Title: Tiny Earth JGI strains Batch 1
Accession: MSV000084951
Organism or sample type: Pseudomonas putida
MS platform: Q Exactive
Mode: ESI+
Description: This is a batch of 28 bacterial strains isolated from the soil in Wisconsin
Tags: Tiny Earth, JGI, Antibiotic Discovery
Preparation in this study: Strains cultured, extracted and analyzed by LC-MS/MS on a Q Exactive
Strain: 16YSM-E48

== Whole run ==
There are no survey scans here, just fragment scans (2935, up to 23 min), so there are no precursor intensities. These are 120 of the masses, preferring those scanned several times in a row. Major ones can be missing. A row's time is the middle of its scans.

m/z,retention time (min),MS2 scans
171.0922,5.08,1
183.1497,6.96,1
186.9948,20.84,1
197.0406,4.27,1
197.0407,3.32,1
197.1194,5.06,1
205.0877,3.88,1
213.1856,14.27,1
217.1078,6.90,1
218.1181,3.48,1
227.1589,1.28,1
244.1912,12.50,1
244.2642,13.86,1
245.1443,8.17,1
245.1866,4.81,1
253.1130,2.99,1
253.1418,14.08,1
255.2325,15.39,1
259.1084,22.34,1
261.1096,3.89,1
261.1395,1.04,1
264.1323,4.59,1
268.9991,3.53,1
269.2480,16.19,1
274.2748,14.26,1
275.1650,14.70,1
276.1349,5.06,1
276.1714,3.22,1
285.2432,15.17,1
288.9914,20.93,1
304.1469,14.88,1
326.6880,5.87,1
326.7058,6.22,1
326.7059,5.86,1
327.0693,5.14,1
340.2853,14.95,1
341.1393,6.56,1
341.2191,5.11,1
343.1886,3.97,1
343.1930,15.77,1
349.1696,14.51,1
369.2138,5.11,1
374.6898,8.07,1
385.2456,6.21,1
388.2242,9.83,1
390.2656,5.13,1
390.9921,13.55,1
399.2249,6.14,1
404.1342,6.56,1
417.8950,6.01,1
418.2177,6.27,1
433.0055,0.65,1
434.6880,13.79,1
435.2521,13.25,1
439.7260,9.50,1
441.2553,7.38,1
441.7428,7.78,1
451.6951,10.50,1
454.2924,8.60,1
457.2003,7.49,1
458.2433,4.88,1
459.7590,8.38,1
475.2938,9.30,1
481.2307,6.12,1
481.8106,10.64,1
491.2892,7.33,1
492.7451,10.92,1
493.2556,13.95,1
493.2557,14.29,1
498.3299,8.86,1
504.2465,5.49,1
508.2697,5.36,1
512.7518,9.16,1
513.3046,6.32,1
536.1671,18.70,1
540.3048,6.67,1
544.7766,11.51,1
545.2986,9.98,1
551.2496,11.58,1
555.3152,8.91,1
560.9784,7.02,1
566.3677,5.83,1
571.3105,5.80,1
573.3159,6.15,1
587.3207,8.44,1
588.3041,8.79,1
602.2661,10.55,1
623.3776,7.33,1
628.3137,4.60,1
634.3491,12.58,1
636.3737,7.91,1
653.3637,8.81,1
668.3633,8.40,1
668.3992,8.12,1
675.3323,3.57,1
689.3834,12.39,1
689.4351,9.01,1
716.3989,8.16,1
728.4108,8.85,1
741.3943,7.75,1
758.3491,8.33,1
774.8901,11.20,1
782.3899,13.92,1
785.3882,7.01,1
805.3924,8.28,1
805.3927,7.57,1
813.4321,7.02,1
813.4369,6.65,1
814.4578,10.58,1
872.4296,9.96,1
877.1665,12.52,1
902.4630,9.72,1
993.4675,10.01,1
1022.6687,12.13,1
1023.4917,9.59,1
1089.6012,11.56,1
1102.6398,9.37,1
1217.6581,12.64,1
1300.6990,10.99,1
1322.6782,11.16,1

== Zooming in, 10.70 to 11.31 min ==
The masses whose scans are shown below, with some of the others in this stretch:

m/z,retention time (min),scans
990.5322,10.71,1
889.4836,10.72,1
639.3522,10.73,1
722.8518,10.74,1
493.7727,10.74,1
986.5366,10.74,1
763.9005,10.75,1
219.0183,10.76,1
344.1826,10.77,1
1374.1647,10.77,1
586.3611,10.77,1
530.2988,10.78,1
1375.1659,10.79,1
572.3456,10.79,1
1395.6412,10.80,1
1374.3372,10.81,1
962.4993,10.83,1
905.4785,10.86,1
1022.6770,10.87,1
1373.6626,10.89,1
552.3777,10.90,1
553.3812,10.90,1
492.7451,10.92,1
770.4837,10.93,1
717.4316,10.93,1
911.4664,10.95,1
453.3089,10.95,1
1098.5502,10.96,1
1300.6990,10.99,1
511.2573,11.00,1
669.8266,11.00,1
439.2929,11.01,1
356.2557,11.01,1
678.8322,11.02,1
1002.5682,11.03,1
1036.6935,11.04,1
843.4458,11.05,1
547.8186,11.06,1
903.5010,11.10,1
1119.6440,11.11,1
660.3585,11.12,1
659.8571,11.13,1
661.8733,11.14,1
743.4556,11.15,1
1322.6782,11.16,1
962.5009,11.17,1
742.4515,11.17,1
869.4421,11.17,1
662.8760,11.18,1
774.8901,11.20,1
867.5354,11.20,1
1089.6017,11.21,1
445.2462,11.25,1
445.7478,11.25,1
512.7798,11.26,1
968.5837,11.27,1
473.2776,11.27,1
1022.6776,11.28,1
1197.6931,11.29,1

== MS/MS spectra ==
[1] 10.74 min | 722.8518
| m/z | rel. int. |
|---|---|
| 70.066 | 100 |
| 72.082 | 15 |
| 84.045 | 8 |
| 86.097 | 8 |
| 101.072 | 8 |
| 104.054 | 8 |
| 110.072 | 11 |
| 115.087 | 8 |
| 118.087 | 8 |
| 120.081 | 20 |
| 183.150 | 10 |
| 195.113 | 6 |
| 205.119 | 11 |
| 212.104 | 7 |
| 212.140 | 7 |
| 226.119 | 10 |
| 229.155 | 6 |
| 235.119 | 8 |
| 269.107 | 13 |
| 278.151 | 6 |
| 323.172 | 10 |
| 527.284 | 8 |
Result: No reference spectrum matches. No confident formula. Low-mass fragments fit 120.081 C8H10N+, 118.087 C5H12NO2+, 115.087 C5H11N2O+, 110.072 C5H8N3+, 101.072 C4H9N2O+, 86.097 C5H12N+, 84.045 C4H6NO+. Often a marker: 120.081 (phenylalanine immonium); isomers are possible.

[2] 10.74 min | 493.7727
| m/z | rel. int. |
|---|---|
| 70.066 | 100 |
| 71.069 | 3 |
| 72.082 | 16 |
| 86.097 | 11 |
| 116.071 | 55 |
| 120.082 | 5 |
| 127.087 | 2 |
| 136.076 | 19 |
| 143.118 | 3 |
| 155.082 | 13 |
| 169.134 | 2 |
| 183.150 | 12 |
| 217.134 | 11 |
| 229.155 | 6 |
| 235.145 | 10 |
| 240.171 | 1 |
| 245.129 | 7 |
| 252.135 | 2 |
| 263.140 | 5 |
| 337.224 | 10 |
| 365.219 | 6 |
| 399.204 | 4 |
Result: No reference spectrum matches. No confident formula. Low-mass fragments fit 155.082 C7H11N2O2+, 136.076 C8H10NO+, 116.071 C5H10NO2+, 86.097 C5H12N+. Often a marker: 136.076 (tyrosine immonium); isomers are possible.

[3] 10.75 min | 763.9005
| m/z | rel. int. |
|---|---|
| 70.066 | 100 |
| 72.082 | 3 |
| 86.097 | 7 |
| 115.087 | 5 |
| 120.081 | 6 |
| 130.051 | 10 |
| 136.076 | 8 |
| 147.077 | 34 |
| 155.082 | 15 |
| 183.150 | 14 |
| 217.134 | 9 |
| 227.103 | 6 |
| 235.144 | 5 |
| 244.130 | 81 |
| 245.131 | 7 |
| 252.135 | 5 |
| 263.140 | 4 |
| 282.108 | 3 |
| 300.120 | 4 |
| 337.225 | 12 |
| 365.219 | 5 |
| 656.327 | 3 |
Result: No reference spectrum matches. No confident formula. Low-mass fragments fit 155.082 C7H11N2O2+, 147.077 C5H11N2O3+, 136.076 C8H10NO+, 130.051 C5H8NO3+, 120.081 C8H10N+, 115.087 C5H11N2O+.

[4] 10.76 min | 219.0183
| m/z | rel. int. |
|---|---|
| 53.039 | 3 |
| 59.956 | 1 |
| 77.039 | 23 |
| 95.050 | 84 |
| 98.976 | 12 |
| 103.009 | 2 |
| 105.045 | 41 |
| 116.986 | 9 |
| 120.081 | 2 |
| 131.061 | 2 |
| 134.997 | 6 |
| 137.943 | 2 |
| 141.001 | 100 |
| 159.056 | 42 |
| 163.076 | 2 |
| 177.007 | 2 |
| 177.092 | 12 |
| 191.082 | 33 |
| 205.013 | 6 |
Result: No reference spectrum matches. No confident formula. Low-mass fragments fit 105.045 C6H5N2+.

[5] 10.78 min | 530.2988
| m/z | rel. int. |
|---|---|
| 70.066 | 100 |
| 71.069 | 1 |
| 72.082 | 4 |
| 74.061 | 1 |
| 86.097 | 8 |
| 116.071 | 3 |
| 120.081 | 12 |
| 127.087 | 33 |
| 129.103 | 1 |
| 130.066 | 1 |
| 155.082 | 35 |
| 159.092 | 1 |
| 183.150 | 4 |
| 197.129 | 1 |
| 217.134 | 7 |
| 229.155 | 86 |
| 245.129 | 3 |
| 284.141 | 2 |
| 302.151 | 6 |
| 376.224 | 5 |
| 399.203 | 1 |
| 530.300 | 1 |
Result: Likely formula C27H39N5O6 ([M+H]+, ion C27H40N5O6+). Confidence 0.98. Likely class: Polypeptides.
Possible structures for C27H39N5O6 [M+H]+ (probability):
CCC(C)C(NC(=O)C1CCCN1C(=O)C(Cc1ccccc1)NC(=O)C1CCCN1C(=O)CN)C(=O)O 0.49
CC(C)CC(NC(=O)C1CCCN1C(=O)C(Cc1ccccc1)NC(=O)C1CCCN1C(=O)CN)C(=O)O 0.21
not listed 0.30
Annotated peaks:
70.066 C4H8N+
72.082 C4H10N+
86.097 C5H12N+
120.081 C8H10N+
127.087 C6H11N2O+
155.082 C7H11N2O2+
217.134 C13H17N2O+
229.155 C11H21N2O3+
302.151 C16H20N3O3+
376.224 C20H30N3O4+
530.300 precursor

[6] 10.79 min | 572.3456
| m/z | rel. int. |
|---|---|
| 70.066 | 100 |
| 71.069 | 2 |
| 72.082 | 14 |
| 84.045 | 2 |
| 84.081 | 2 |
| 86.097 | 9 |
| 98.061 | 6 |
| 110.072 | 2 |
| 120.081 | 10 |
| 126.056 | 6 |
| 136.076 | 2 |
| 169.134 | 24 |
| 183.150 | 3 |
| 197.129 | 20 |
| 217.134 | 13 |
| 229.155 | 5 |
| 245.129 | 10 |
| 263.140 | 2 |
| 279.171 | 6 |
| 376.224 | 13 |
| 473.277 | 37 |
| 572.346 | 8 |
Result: [M+H]+ of C30H45N5O6; a weak lead is CC(C)CC(NC(=O)C(Cc1ccccc1)NC(=O)C1CCCN1C(=O)C1CCCN1C(=O)C(N)C(C)C)C(=O)O or something close to it. Confidence 0.50. Likely class: Polypeptides.
Annotated peaks:
70.066 C4H8N+
72.082 C4H10N+
86.097 C5H12N+
98.061 C5H8NO+
120.081 C8H10N+
126.056 C6H8NO2+
169.134 C9H17N2O+
197.129 C10H17N2O2+
217.134 C13H17N2O+
229.155 C11H21N2O3+
245.129 C14H17N2O2+
279.171 C15H23N2O3+
376.224 C20H30N3O4+
473.277 C25H37N4O5+
572.346 precursor

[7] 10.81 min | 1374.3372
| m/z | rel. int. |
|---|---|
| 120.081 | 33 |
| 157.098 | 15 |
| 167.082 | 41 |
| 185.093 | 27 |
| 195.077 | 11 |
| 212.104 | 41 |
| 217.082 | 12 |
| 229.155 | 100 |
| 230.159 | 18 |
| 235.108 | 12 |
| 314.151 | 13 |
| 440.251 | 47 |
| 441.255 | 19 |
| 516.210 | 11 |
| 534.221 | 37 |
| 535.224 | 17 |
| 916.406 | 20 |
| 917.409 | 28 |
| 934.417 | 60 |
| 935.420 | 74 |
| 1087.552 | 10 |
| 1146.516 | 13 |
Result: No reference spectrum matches. No confident formula. Low-mass fragments fit 167.082 C8H11N2O2+, 157.098 C7H13N2O2+, 120.081 C8H10N+. Often a marker: 120.081 (phenylalanine immonium); isomers are possible.

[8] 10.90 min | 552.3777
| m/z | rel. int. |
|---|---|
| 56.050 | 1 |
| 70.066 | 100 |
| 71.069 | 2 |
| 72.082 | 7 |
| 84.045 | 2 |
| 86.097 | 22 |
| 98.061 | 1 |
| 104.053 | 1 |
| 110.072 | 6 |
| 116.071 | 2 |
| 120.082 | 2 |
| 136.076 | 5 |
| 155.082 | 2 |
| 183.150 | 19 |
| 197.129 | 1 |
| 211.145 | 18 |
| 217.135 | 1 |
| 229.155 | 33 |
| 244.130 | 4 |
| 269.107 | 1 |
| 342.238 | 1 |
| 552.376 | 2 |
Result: Ion formula C28H50N5O6+; adduct and structure open. Confidence 1.00.
Annotated peaks:
70.066 C4H8N+
72.082 C4H10N+
86.097 C5H12N+
110.072 C5H8N3+
136.076 C8H10NO+
183.150 C10H19N2O+
211.145 C11H19N2O2+
229.155 C11H21N2O3+
244.130 C10H18N3O4+
552.376 precursor

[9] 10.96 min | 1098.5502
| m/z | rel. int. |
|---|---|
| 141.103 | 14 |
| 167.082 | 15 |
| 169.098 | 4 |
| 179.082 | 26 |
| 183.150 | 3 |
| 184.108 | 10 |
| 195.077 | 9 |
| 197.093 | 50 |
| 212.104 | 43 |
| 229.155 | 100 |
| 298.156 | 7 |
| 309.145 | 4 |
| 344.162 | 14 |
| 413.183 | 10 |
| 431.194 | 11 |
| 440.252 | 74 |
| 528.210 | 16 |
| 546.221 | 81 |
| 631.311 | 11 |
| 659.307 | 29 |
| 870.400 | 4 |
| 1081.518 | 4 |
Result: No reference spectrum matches. No confident formula. Low-mass fragments fit 167.082 C8H11N2O2+, 141.103 C7H13N2O+.

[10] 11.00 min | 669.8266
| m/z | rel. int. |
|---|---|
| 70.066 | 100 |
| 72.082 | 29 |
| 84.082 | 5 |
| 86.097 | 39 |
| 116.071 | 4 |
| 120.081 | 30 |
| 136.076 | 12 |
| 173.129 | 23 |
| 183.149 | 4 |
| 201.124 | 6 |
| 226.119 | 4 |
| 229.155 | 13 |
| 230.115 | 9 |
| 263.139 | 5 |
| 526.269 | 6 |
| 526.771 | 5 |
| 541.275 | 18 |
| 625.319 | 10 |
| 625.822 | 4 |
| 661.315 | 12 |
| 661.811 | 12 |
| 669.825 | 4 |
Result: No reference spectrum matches. No confident formula. Low-mass fragments fit 173.129 C8H17N2O2+, 136.076 C8H10NO+, 120.081 C8H10N+, 86.097 C5H12N+. Often a marker: 120.081 (phenylalanine immonium), 86.097 (leucine or isoleucine immonium); isomers are possible.

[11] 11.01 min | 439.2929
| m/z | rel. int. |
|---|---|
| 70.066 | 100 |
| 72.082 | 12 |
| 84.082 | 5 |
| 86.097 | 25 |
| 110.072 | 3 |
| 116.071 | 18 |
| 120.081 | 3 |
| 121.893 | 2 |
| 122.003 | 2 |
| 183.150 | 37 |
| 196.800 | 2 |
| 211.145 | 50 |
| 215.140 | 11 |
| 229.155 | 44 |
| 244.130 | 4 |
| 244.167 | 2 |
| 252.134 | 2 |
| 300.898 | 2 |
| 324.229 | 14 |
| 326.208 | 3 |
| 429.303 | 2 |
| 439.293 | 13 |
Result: Likely formula C22H38N4O5 ([M+H]+, ion C22H39N4O5+). Confidence 0.96. Likely class: Polypeptides.
Possible structures for C22H38N4O5 [M+H]+ (probability):
CC(C)CC(N)C(=O)N1CCCC1C(=O)N1CCCC1C(=O)NC(CC(C)C)C(=O)O 0.04
CCC(C)C(NC(=O)C1CCCN1C(=O)C1CCCN1C(=O)C(N)CC(C)C)C(=O)O (in silico) 0.04
CCC(C)C(N)C(=O)N1CCCC1C(=O)N1CCCC1C(=O)NC(C(=O)O)C(C)CC (in silico) 0.03
CCC(C)C(N)C(=O)N1CCCC1C(=O)N1CCCC1C(=O)NC(CC(C)C)C(=O)O (in silico) 0.03
not listed 0.86
Annotated peaks:
70.066 C4H8N+
72.082 C4H10N+
84.082 C5H10N+
86.097 C5H12N+
116.071 C5H10NO2+
183.150 C10H19N2O+
211.145 C11H19N2O2+
215.140 C10H19N2O3+
229.155 C11H21N2O3+
324.229 C17H30N3O3+
439.293 precursor

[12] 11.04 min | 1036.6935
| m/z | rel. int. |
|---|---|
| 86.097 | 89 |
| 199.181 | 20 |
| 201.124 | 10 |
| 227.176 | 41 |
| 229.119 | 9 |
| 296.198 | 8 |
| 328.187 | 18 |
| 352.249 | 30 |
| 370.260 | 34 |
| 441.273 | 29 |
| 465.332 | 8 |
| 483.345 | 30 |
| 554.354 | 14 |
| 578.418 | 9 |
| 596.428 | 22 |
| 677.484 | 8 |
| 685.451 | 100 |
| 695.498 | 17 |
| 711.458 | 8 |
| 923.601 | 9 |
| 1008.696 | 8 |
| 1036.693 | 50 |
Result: Likely formula C53H93N7O13 ([M+H]+, ion C53H94N7O13+). Confidence 0.93. Likely class: Peptidomimetics.
Annotated peaks:
86.097 C5H12N+
199.181 C11H23N2O+
201.124 C9H17N2O3+
227.176 C12H23N2O2+
229.119 C10H17N2O4+
296.198 C15H26N3O3+
352.249 C20H34NO4+
370.260 C20H36NO5+
441.273 C21H37N4O6+
578.418 C32H56N3O6+
596.428 C32H58N3O7+
1008.696 C52H94N7O12+
1036.693 precursor

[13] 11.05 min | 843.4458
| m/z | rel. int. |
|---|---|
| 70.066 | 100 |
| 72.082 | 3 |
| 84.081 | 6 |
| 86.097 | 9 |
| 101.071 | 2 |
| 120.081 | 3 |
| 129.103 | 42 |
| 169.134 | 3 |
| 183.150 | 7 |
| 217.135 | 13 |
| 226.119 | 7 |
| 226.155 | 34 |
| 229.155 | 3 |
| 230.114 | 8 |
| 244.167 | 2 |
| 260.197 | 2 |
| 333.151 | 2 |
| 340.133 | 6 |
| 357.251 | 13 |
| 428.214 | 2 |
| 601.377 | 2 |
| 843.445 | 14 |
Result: Ion formula probably C49H59N6O7+. Confidence 0.57.
Annotated peaks:
70.066 C4H8N+
84.081 C5H10N+
86.097 C5H12N+
129.103 C6H13N2O+
183.150 C10H19N2O+
217.135 C13H17N2O+
226.119 C10H16N3O3+
226.155 C11H20N3O2+
230.114 C9H16N3O4+
357.251 C17H33N4O4+
843.445 precursor

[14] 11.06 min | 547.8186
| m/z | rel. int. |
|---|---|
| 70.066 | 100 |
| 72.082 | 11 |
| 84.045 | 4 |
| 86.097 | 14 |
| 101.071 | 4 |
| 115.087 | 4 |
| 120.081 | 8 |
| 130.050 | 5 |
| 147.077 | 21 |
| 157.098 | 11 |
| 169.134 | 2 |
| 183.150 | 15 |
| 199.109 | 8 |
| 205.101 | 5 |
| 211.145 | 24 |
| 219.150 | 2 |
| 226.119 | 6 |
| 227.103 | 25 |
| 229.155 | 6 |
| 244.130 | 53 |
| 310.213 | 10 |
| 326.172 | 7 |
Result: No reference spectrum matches. No confident formula. Low-mass fragments fit 157.098 C7H13N2O2+, 147.077 C5H11N2O3+, 130.050 C5H8NO3+, 120.081 C8H10N+, 86.097 C5H12N+.

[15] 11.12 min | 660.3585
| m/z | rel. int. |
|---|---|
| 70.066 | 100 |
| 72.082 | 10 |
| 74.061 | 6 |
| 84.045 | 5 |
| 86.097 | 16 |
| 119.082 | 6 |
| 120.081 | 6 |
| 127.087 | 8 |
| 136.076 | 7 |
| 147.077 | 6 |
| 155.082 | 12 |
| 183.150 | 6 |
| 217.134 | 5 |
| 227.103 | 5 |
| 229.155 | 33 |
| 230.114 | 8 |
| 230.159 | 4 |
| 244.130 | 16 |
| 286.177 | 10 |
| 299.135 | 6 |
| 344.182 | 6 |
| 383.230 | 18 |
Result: Ion formula probably C28H50N7O11+. This spectrum alone may not be enough to confirm it. Confidence 0.79.
Annotated peaks:
70.066 C4H8N+
72.082 C4H10N+
74.061 C3H8NO+
84.045 C4H6NO+
86.097 C5H12N+
119.082 C4H11N2O2+
120.081 C8H10N+
127.087 C6H11N2O+
136.076 C8H10NO+
147.077 C5H11N2O3+
155.082 C7H11N2O2+
183.150 C10H19N2O+
217.134 C13H17N2O+
227.103 C10H15N2O4+
229.155 C11H21N2O3+
230.114 C9H16N3O4+
244.130 C10H18N3O4+
286.177 C13H24N3O4+
344.182 C15H26N3O6+
383.230 C18H31N4O5+

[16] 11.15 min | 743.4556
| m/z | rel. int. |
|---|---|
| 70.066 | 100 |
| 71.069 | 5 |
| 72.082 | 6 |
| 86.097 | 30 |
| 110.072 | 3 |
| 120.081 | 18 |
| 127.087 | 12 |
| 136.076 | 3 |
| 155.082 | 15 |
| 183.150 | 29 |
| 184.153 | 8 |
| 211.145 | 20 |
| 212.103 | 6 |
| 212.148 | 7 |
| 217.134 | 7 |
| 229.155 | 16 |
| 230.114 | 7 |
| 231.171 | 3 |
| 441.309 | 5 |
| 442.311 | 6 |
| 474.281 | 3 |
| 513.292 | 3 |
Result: Likely formula C38H59N7O8 ([M+H]+, ion C38H60N7O8+). What was isolated is the M+1 isotope of that ion. Confidence 0.74.

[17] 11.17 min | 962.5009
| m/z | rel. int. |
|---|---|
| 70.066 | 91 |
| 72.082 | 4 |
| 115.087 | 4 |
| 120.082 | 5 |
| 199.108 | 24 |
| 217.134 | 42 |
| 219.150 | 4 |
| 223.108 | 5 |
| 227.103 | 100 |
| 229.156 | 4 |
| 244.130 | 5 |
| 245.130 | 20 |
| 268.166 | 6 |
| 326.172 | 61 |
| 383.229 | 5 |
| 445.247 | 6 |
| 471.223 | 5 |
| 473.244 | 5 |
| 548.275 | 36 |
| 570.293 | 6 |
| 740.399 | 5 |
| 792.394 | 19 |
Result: Likely formula C48H67N9O12 ([M+H]+, ion C48H68N9O12+). Confidence 0.92. Likely class: Carboxylic acids and derivatives.
Annotated peaks:
70.066 C4H8N+
72.082 C4H10N+
115.087 C5H11N2O+
120.082 C8H10N+
199.108 C9H15N2O3+
217.134 C13H17N2O+
219.150 C13H19N2O+
223.108 C11H15N2O3+
227.103 C10H15N2O4+
229.156 C11H21N2O3+
244.130 C10H18N3O4+
245.130 C14H17N2O2+
326.172 C15H24N3O5+
471.223 C23H35O10+

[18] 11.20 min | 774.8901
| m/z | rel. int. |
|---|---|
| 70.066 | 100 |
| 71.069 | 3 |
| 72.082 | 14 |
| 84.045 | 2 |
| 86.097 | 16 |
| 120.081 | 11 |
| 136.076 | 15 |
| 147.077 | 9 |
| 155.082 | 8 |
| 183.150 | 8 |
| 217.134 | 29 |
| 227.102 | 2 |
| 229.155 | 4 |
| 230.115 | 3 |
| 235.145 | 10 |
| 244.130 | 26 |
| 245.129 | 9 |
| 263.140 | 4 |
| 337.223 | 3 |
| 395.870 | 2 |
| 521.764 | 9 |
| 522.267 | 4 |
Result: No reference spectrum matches. No confident formula. Low-mass fragments fit 155.082 C7H11N2O2+, 147.077 C5H11N2O3+, 136.076 C8H10NO+, 120.081 C8H10N+, 86.097 C5H12N+. Often a marker: 136.076 (tyrosine immonium), 86.097 (leucine or isoleucine immonium); isomers are possible.

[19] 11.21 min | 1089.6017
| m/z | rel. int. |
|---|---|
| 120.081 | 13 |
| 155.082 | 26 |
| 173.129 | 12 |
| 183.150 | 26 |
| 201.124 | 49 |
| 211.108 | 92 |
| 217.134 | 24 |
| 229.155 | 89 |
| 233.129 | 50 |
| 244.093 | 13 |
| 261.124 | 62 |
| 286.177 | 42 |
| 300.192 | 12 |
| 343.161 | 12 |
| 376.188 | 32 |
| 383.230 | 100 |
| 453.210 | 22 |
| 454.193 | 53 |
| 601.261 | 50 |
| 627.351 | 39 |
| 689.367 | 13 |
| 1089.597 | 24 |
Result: [M+H]+ of C55H80N10O13; a weak lead is CCC(C)C(NC(=O)C1CCCN1C(=O)CNC(=O)C1CCCN1C(=O)C(Cc1ccccc1)NC(=O)C1CCCN1C(=O)C(Cc1ccc(O)cc1)NC(=O)C(NC(=O)C(CC(C)C)NC(=O)C(N)CO)C(C)C)C(=O)O or something close to it. Confidence 0.51.
Annotated peaks:
120.081 C8H10N+
155.082 C7H11N2O2+
173.129 C8H17N2O2+
183.150 C10H19N2O+
201.124 C9H17N2O3+
211.108 C10H15N2O3+
217.134 C13H17N2O+
229.155 C11H21N2O3+
233.129 C13H17N2O2+
244.093 C9H14N3O5+
261.124 C14H17N2O3+
286.177 C13H24N3O4+
300.192 C14H26N3O4+
376.188 C19H26N3O5+
1089.597 precursor

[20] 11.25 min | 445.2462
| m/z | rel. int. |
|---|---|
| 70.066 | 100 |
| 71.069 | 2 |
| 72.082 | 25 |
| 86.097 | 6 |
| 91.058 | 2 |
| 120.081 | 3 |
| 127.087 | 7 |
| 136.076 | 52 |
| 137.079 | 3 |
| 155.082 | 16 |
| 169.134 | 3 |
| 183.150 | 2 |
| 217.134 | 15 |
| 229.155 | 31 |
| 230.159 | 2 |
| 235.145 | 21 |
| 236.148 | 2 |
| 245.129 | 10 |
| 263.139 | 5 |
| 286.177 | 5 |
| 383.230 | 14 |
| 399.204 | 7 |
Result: Ion formula probably C23H33N4O5+. May be an in-source fragment. Confidence 0.77.
Annotated peaks:
70.066 C4H8N+
72.082 C4H10N+
86.097 C5H12N+
127.087 C6H11N2O+
136.076 C8H10NO+
155.082 C7H11N2O2+
217.134 C13H17N2O+
229.155 C11H21N2O3+
235.145 C13H19N2O2+
245.129 C14H17N2O2+
263.139 C14H19N2O3+
286.177 C13H24N3O4+
399.204 C21H27N4O4+

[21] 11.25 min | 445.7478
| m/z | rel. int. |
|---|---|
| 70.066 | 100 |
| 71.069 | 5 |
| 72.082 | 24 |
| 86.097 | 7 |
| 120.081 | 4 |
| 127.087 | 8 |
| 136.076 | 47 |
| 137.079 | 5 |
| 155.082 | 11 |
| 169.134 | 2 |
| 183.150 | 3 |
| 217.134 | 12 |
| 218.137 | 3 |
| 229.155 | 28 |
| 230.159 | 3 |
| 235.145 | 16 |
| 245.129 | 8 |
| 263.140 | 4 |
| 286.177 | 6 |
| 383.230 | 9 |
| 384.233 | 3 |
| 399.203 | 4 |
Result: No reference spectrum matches. No confident formula. Low-mass fragments fit 155.082 C7H11N2O2+, 136.076 C8H10NO+, 127.087 C6H11N2O+, 86.097 C5H12N+. Often a marker: 136.076 (tyrosine immonium); isomers are possible.

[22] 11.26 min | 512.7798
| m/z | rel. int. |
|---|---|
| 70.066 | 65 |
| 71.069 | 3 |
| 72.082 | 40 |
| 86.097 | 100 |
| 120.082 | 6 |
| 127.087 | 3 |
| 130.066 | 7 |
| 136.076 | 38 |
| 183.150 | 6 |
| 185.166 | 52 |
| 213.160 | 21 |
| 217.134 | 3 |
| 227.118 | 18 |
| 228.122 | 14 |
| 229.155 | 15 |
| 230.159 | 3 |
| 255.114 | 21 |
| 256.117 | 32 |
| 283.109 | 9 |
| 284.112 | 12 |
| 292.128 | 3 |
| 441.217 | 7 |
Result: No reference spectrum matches. No confident formula. Low-mass fragments fit 136.076 C8H10NO+, 130.066 C9H8N+, 120.082 C8H10N+, 86.097 C5H12N+. Often a marker: 136.076 (tyrosine immonium), 86.097 (leucine or isoleucine immonium); isomers are possible.

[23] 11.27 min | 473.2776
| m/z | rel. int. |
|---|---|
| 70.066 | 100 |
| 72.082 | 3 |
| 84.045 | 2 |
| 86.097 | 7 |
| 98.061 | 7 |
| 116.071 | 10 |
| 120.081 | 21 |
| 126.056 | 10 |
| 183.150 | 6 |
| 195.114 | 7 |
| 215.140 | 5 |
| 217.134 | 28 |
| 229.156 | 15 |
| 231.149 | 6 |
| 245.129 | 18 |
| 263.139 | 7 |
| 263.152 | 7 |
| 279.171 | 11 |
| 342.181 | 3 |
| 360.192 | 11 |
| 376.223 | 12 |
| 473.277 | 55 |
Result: Likely formula C25H36N4O5 ([M+H]+, ion C25H37N4O5+). Confidence 0.98. Likely class: Polypeptides.
Possible structures for C25H36N4O5 [M+H]+ (probability):
CC(C)CC(NC(=O)C(Cc1ccccc1)NC(=O)C1CCCN1C(=O)C1CCCN1)C(=O)O (in silico) 0.16
CCC(C)C(NC(=O)C(Cc1ccccc1)NC(=O)C1CCCN1C(=O)C1CCCN1)C(=O)O (in silico) 0.07
not listed 0.77
Annotated peaks:
70.066 C4H8N+
86.097 C5H12N+
98.061 C5H8NO+
116.071 C5H10NO2+
120.081 C8H10N+
126.056 C6H8NO2+
183.150 C10H19N2O+
195.114 C10H15N2O2+
215.140 C10H19N2O3+
217.134 C13H17N2O+
229.156 C11H21N2O3+
231.149 C14H19N2O+
245.129 C14H17N2O2+
263.139 C14H19N2O3+
263.152 C13H19N4O2+
279.171 C15H23N2O3+
360.192 C19H26N3O4+
376.223 C20H30N3O4+
473.277 precursor

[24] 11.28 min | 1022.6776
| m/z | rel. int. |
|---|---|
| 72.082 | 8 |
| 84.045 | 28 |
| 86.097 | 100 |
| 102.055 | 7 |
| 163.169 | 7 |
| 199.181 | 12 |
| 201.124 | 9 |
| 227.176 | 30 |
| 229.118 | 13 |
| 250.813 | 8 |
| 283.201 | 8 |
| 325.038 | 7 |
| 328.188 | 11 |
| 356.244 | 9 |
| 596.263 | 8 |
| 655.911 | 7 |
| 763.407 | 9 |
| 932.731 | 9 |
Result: Likely formula C52H91N7O13 ([M+H]+, ion C52H92N7O13+). Confidence 0.95.
Annotated peaks:
72.082 C4H10N+
84.045 C4H6NO+
86.097 C5H12N+
102.055 C4H8NO2+
199.181 C11H23N2O+
201.124 C9H17N2O3+
227.176 C12H23N2O2+
229.118 C10H17N2O4+
325.038 C6H9N6O10+
328.188 C15H26N3O5+
356.244 C19H34NO5+

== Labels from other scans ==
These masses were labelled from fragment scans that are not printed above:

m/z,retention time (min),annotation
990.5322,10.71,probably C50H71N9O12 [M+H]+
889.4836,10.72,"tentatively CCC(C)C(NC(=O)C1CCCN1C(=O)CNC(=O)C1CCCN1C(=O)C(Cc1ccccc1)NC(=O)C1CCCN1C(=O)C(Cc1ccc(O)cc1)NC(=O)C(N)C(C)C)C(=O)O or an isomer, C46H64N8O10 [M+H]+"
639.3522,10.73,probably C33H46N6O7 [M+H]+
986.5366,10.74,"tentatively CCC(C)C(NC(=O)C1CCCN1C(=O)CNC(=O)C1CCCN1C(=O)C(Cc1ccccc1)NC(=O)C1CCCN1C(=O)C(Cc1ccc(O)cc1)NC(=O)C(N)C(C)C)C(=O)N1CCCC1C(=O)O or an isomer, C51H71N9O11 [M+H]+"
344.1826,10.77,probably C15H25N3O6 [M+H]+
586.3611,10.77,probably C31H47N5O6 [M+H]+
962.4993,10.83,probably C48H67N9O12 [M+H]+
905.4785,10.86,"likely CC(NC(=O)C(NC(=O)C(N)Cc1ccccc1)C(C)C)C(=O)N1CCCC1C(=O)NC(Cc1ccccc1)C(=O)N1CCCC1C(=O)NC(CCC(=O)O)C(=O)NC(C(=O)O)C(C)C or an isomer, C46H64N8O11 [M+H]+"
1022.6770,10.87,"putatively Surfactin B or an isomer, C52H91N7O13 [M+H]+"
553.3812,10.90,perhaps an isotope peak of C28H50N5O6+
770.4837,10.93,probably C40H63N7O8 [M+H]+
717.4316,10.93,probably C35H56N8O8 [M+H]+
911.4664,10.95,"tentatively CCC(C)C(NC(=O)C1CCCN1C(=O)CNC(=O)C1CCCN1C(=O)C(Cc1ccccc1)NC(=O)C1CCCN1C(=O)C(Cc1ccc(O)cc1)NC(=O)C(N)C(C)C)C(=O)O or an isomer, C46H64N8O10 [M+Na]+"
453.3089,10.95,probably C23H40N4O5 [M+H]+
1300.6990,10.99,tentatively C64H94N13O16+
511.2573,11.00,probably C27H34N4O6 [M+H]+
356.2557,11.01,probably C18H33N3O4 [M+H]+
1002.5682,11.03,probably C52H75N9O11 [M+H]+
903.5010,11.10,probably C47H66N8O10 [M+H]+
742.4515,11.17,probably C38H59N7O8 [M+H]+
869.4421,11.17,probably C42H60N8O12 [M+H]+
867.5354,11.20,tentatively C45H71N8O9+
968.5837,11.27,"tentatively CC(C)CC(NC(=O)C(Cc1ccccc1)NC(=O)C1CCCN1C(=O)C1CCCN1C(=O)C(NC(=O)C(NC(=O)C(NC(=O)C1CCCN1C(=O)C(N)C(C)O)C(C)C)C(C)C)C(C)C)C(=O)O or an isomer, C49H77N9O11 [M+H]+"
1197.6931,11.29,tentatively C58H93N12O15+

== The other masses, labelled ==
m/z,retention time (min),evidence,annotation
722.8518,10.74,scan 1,unassigned
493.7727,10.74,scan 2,unassigned
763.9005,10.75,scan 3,unassigned
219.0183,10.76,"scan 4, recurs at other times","unassigned (perhaps background, or a peak's tail)"
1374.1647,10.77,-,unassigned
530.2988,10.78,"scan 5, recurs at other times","probably C27H39N5O6 [M+H]+ (perhaps background, or a peak's tail)"
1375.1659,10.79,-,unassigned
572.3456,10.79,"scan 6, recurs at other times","tentatively CC(C)CC(NC(=O)C(Cc1ccccc1)NC(=O)C1CCCN1C(=O)C1CCCN1C(=O)C(N)C(C)C)C(=O)O or an isomer, C30H45N5O6 [M+H]+ (perhaps background, or a peak's tail)"
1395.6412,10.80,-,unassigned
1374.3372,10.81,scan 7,unassigned
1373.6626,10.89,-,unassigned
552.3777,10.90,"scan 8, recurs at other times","C28H50N5O6+ (perhaps background, or a peak's tail)"
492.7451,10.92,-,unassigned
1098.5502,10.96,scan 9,unassigned
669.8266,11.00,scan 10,unassigned
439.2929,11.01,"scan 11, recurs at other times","probably C22H38N4O5 [M+H]+ (perhaps background, or a peak's tail)"
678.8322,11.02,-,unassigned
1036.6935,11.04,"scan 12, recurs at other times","probably C53H93N7O13 [M+H]+ (perhaps background, or a peak's tail)"
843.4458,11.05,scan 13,tentatively C49H59N6O7+
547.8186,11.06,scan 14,unassigned
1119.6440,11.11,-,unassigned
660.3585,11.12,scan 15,tentatively C28H50N7O11+
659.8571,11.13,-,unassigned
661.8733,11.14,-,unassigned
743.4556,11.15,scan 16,perhaps an isotope peak of C38H60N7O8+
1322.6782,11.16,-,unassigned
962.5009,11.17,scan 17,probably C48H67N9O12 [M+H]+
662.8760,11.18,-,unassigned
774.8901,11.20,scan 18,unassigned
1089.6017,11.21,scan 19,"tentatively CCC(C)C(NC(=O)C1CCCN1C(=O)CNC(=O)C1CCCN1C(=O)C(Cc1ccccc1)NC(=O)C1CCCN1C(=O)C(Cc1ccc(O)cc1)NC(=O)C(NC(=O)C(CC(C)C)NC(=O)C(N)CO)C(C)C)C(=O)O or an isomer, C55H80N10O13 [M+H]+"
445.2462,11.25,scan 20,tentatively C23H33N4O5+
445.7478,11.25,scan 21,unassigned
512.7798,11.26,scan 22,unassigned
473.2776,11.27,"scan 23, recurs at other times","probably C25H36N4O5 [M+H]+ (perhaps background, or a peak's tail)"
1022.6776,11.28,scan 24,probably C52H91N7O13 [M+H]+